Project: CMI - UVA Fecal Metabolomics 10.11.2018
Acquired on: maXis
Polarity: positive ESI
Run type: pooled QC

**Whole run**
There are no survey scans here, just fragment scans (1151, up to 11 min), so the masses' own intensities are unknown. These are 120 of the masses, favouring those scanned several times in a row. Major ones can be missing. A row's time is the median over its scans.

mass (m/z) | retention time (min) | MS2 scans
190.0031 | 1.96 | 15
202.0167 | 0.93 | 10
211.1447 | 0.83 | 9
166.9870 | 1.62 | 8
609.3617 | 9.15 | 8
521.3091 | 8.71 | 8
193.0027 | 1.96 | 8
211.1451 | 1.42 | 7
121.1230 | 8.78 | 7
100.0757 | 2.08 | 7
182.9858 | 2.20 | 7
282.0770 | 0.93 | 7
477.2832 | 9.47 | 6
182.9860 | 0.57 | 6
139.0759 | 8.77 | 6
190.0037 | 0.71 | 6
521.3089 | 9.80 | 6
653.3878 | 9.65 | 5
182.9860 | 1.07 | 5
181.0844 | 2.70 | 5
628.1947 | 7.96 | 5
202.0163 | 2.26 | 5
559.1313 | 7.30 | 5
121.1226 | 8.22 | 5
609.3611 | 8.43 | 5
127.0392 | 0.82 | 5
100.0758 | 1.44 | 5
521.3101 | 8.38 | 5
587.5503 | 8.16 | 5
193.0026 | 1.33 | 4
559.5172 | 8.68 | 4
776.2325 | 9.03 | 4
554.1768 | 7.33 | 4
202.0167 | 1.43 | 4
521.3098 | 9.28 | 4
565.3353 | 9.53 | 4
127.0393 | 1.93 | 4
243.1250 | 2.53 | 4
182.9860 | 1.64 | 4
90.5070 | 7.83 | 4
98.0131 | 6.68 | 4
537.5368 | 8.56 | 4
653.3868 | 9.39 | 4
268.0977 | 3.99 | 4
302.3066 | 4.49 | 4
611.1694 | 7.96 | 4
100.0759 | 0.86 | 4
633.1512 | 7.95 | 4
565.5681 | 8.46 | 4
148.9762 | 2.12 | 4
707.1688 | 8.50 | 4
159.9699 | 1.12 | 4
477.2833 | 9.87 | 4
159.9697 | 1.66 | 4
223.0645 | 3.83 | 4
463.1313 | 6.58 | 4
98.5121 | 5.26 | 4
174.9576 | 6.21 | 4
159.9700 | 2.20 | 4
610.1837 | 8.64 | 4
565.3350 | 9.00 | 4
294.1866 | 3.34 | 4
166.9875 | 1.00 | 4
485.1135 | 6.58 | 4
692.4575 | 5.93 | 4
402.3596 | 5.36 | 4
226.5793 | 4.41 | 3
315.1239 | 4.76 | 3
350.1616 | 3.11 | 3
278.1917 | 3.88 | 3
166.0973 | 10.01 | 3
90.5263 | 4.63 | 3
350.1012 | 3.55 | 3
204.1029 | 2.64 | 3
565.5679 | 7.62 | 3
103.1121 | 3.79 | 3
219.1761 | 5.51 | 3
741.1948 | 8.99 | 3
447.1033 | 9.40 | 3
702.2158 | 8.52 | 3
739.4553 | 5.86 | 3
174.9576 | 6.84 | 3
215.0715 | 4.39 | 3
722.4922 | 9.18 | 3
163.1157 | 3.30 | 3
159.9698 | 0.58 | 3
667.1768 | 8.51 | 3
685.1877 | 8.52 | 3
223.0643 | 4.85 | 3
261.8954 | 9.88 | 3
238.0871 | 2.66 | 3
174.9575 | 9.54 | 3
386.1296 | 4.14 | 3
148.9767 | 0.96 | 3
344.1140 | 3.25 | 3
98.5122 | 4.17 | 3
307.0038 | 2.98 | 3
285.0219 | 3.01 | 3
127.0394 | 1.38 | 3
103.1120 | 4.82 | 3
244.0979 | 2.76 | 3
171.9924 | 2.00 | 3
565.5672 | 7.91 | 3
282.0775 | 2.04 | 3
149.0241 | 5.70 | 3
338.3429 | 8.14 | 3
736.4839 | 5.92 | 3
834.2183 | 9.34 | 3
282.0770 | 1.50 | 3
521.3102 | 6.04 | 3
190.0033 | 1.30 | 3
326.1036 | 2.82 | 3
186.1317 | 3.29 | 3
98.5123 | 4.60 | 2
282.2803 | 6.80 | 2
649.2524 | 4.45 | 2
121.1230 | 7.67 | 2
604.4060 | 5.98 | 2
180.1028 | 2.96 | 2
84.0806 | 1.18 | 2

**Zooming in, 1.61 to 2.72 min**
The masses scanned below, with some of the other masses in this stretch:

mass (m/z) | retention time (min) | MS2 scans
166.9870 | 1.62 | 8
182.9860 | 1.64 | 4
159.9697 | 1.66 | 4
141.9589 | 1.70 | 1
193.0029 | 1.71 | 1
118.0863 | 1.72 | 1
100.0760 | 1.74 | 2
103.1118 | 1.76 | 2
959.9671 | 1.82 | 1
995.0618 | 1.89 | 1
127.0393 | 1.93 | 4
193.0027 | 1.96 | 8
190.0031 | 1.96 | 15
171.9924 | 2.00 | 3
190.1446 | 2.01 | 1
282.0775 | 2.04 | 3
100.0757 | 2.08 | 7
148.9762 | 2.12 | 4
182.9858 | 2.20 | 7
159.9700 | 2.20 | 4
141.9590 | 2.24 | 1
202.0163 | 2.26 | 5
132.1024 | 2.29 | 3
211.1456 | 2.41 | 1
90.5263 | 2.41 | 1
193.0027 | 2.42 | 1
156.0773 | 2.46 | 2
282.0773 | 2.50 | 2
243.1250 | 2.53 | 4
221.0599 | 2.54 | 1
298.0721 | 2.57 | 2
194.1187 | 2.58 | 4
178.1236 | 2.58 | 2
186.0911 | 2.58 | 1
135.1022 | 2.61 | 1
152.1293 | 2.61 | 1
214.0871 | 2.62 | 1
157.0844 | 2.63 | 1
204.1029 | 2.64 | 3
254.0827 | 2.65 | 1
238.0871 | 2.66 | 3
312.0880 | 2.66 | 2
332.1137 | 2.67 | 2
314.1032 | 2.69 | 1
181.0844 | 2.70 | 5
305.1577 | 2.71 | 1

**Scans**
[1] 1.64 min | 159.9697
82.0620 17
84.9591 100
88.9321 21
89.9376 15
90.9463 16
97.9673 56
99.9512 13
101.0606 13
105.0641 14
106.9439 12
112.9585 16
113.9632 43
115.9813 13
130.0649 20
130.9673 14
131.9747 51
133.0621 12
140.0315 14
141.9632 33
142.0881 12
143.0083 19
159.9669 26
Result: Ion formula probably C4H2NO4S+. A better scan would help confirm this. Much of the strong signal is not assigned to this ion.

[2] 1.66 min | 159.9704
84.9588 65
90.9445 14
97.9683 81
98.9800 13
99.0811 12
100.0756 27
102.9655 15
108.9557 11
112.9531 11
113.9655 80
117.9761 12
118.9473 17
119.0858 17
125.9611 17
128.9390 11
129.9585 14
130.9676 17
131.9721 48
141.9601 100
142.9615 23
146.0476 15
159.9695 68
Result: Ion formula probably C4H2NO4S+.

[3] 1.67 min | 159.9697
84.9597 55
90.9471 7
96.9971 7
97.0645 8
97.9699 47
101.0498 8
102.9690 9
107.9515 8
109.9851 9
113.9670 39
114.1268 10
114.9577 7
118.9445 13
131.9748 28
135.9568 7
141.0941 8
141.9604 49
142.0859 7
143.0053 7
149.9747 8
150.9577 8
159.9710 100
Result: Ion formula probably C4H2NO4S+.

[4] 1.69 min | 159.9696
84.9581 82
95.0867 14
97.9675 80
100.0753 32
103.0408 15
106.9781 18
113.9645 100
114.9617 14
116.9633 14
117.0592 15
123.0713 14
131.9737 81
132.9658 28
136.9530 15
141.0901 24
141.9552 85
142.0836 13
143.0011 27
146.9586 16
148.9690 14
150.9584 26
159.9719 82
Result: Losses from the precursor: CO to 131.9737, HNCO to 116.9633, CH2O2 to 113.9645. No formula scored well. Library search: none.

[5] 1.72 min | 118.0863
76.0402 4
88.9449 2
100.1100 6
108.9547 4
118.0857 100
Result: Ion formula C5H12NO2+; adduct and structure open.

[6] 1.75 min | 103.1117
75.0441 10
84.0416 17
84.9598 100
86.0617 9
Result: C6H15O+; most likely C6H14O as [M+H]+. No structure assigned. Much of the strong signal is not assigned to this ion.

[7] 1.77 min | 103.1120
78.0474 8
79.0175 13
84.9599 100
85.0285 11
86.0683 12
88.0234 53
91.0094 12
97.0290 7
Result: C6H15O+; most likely C6H14O as [M+H]+. No structure assigned. Much of the strong signal is not assigned to this ion.

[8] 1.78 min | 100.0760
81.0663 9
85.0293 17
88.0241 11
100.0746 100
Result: Ion formula probably C5H10NO+.

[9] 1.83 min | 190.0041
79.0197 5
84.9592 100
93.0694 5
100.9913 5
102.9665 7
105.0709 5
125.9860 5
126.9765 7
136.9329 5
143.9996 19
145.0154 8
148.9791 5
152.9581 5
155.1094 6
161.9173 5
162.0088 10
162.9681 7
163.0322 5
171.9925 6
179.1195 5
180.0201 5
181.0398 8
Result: Reads as inorganic or metal-containing ion. A better scan would help confirm this. Confidence 0.76.

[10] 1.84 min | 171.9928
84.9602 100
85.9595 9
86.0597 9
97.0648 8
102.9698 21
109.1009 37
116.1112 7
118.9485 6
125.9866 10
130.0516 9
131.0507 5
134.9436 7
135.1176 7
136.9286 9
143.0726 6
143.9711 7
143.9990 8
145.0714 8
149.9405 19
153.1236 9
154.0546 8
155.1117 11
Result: Losses from the precursor: CH2O2 to 125.9866. No formula scored well. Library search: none.

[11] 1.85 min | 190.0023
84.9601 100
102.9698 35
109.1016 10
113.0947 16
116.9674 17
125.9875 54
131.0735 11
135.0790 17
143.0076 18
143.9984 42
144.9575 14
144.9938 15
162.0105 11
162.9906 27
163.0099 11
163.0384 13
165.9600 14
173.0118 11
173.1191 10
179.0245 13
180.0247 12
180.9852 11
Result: Reads as inorganic or metal-containing ion. A better scan would help confirm this. Confidence 0.78.

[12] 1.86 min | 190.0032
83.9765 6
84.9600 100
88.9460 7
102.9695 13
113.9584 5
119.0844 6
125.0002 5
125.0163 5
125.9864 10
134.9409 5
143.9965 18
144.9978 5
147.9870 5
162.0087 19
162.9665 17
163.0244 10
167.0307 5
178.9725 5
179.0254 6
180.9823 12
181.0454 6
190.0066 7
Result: Reads as inorganic or metal-containing ion. A better scan would help confirm this. Confidence 0.78.

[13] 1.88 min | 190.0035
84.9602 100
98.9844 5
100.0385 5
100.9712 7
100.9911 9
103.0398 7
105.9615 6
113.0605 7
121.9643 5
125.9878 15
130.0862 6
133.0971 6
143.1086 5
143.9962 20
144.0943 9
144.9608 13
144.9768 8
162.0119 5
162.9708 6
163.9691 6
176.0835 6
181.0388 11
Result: Reads as inorganic or metal-containing ion. A better scan would help confirm this. Confidence 0.77.

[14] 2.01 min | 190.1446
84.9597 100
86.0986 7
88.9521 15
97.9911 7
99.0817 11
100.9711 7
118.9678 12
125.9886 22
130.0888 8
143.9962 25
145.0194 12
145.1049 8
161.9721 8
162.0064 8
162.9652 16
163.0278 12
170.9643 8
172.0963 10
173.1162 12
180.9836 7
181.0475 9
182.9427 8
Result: Ion formula probably C9H20NO3+. Much of the strong signal is not assigned to this ion.

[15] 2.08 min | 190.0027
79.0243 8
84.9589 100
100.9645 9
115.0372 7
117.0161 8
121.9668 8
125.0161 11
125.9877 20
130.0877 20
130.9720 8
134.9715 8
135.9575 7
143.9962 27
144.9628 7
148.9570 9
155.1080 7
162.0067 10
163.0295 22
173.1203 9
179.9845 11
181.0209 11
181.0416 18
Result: Reads as inorganic or metal-containing ion. A better scan would help confirm this. Confidence 0.78.

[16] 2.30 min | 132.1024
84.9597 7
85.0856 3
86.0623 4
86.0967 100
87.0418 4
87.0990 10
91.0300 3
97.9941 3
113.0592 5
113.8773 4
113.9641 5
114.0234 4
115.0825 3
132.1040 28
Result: Tentatively Leucine, CC(C)CC(N)C(=O)O or a related isomer (C6H13NO2, [M+H]+). Confidence 0.57. Class: Carboxylic acids and derivatives. A better scan would help confirm this.
Assigned peaks:
- 86.0967 C5H12N+ loss of CH2O2

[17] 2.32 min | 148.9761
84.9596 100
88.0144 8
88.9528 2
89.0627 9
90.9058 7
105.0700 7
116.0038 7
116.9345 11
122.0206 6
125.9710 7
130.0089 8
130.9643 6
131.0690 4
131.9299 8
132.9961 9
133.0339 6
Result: Reads as iron adduct ion (FeC2H7NO3+). A better scan would help confirm this. Confidence 0.88.

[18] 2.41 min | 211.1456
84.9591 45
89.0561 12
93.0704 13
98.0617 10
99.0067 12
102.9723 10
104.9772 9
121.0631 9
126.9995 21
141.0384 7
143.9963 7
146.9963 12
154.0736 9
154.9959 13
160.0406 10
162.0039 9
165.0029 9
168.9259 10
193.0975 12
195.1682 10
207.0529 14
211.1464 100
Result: No formula scored well. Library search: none.

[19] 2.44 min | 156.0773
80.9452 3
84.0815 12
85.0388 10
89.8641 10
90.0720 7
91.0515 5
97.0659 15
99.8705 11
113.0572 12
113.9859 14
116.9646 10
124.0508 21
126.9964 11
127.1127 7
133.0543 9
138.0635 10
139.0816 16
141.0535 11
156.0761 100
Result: C6H10N3O2+; most likely C6H9N3O2 as [M+H]+. No structure assigned.

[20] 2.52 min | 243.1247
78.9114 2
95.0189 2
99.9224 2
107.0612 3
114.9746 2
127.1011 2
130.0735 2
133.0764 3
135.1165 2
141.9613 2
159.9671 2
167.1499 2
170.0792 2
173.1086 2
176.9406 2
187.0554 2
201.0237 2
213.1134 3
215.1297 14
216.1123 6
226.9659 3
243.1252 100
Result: Ion formula probably C13H15N4O+.

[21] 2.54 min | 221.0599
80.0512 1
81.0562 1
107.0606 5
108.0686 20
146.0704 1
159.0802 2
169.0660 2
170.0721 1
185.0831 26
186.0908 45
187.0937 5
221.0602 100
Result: C10H10ClN4+; most likely C10H9ClN4 as [M+H]+. No structure assigned. Confidence 0.97.
Chance of each structure for C10H9ClN4 [M+H]+:
- 4-N-(6-chloropyridazin-3-yl)benzene-1,4-diamine, Nc1ccc(Nc2ccc(Cl)nn2)cc1: 29%
- 4-N-(5-chloropyrimidin-2-yl)benzene-1,4-diamine, Nc1ccc(Nc2ncc(Cl)cn2)cc1: 4%
- Nc1ccc(Nc2nccc(Cl)n2)cc1 (in silico): 3%
- something else: 64%
Assigned peaks:
- 107.0606 C6H7N2+ loss of C4H3ClN2
- 108.0686 C6H8N2+•
- 185.0831 C10H9N4+ loss of HCl
- 186.0908 C10H10N4+•
- 221.0602 precursor

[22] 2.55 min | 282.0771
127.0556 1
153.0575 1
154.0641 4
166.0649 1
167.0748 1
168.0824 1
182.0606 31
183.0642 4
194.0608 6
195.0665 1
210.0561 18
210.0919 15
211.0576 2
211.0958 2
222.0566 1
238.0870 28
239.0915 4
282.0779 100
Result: C16H12NO4+; most likely C16H11NO4 as [M+H]+. No structure assigned. Confidence 0.75.
Assigned peaks:
- 154.0641 C11H8N+ loss of C5H4O4
- 182.0606 C12H8NO+ loss of C4H4O3
- 194.0608 C13H8NO+ loss of C3H4O3
- 210.0561 C13H8NO2+ loss of C3H4O2
- 210.0919 C14H12NO+ loss of C2O3
- 238.0870 C15H12NO2+ loss of CO2
- 282.0779 precursor

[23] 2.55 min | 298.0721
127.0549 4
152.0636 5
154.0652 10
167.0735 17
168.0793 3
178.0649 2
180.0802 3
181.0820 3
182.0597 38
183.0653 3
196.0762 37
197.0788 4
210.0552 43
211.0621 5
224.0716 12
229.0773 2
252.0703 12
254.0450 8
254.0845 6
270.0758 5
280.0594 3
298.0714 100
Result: C16H12NO5+; most likely C16H11NO5 as [M+H]+. No structure assigned. Confidence 0.71.
Assigned peaks:
- 127.0549 C10H7+ loss of C6H5NO5
- 154.0652 C11H8N+ loss of C5H4O5
- 167.0735 C12H9N+•
- 178.0649 C13H8N+ loss of C3H4O5
- 180.0802 C13H10N+ loss of C3H2O5
- 182.0597 C12H8NO+ loss of C4H4O4
- 196.0762 C13H10NO+ loss of C3H2O4
- 210.0552 C13H8NO2+ loss of C3H4O3
- 224.0716 C14H10NO2+ loss of C2H2O3
- 254.0450 C14H8NO4+ loss of C2H4O
- 270.0758 C15H12NO4+ loss of CO
- 280.0594 C16H10NO4+ loss of H2O
- 298.0714 precursor

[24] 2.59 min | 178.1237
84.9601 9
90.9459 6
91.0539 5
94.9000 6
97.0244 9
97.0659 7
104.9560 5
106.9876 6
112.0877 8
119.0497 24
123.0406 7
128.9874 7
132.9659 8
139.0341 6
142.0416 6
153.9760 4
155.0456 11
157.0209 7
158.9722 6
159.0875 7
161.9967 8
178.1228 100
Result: Ion formula C11H16NO+; adduct and structure open. A better scan would help confirm this.

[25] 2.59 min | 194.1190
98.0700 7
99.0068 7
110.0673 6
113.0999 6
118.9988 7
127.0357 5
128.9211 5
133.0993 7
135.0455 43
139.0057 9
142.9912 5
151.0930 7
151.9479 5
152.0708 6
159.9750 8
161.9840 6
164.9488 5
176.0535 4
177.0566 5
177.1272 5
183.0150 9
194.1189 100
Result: Ion formula C11H16NO2+; adduct and structure open. A better scan would help confirm this.

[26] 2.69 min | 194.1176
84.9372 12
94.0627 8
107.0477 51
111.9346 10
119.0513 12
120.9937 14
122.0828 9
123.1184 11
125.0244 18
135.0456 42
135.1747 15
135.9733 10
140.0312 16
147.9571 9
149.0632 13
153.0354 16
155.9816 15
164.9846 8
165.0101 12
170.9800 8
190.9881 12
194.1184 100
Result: Ion formula probably C11H16NO2+. Much of the strong signal is not assigned to this ion.

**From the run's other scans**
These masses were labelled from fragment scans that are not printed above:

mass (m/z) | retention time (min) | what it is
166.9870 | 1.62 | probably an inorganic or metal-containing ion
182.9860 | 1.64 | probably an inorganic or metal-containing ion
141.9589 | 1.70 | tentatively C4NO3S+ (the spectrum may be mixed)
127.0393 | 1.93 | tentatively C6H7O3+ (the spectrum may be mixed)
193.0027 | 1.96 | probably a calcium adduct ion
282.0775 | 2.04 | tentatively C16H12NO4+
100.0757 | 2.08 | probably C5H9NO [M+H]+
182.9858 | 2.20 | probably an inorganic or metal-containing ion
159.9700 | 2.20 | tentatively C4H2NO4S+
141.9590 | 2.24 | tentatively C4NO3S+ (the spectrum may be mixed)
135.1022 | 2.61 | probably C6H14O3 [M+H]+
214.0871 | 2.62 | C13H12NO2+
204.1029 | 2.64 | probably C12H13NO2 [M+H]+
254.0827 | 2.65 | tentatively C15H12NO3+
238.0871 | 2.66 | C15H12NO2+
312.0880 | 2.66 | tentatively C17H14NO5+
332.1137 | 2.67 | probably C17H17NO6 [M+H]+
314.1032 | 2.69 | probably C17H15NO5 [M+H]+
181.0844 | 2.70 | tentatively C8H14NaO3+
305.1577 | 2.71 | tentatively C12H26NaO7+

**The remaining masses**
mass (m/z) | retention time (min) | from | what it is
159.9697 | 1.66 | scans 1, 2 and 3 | tentatively C4H2NO4S+ (the spectrum may be mixed)
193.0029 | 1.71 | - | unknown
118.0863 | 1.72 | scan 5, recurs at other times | probably C5H12NO2+ (perhaps background, or a peak's tail)
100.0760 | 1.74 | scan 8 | tentatively C5H10NO+
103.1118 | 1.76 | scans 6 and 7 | probably C6H14O [M+H]+ (the spectrum may be mixed)
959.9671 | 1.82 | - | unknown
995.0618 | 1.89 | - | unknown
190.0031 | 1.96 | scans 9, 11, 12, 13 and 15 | probably an inorganic or metal-containing ion
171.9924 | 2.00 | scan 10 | unknown
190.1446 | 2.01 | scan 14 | tentatively C9H20NO3+ (the spectrum may be mixed)
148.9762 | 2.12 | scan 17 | probably an iron adduct ion
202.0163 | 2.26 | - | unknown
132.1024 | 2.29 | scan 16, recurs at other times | tentatively Leucine or an isomer, C6H13NO2 [M+H]+ (perhaps background, or a peak's tail)
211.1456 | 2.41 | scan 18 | unknown
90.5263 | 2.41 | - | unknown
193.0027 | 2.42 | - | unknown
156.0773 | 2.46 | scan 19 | probably C6H9N3O2 [M+H]+
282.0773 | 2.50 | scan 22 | probably C16H11NO4 [M+H]+
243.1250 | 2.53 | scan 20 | tentatively C13H15N4O+
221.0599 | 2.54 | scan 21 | probably C10H9ClN4 [M+H]+
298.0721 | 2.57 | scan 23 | probably C16H11NO5 [M+H]+
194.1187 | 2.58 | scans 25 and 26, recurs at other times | probably C11H16NO2+ (perhaps background, or a peak's tail)
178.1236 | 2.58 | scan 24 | probably C11H16NO+
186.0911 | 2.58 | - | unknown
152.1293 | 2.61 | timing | probably [M+NH4]+ of the molecule that gives 135.1022 (C6H14O3)
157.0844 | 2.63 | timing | probably [M+Na]+ of the molecule that gives 135.1022 (C6H14O3)

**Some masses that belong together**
- At 2.61 min, 3 masses probably come from one molecule, C6H14O3: 135.1022 [M+H]+, 157.0844 [M+Na]+ and 152.1293 [M+NH4]+.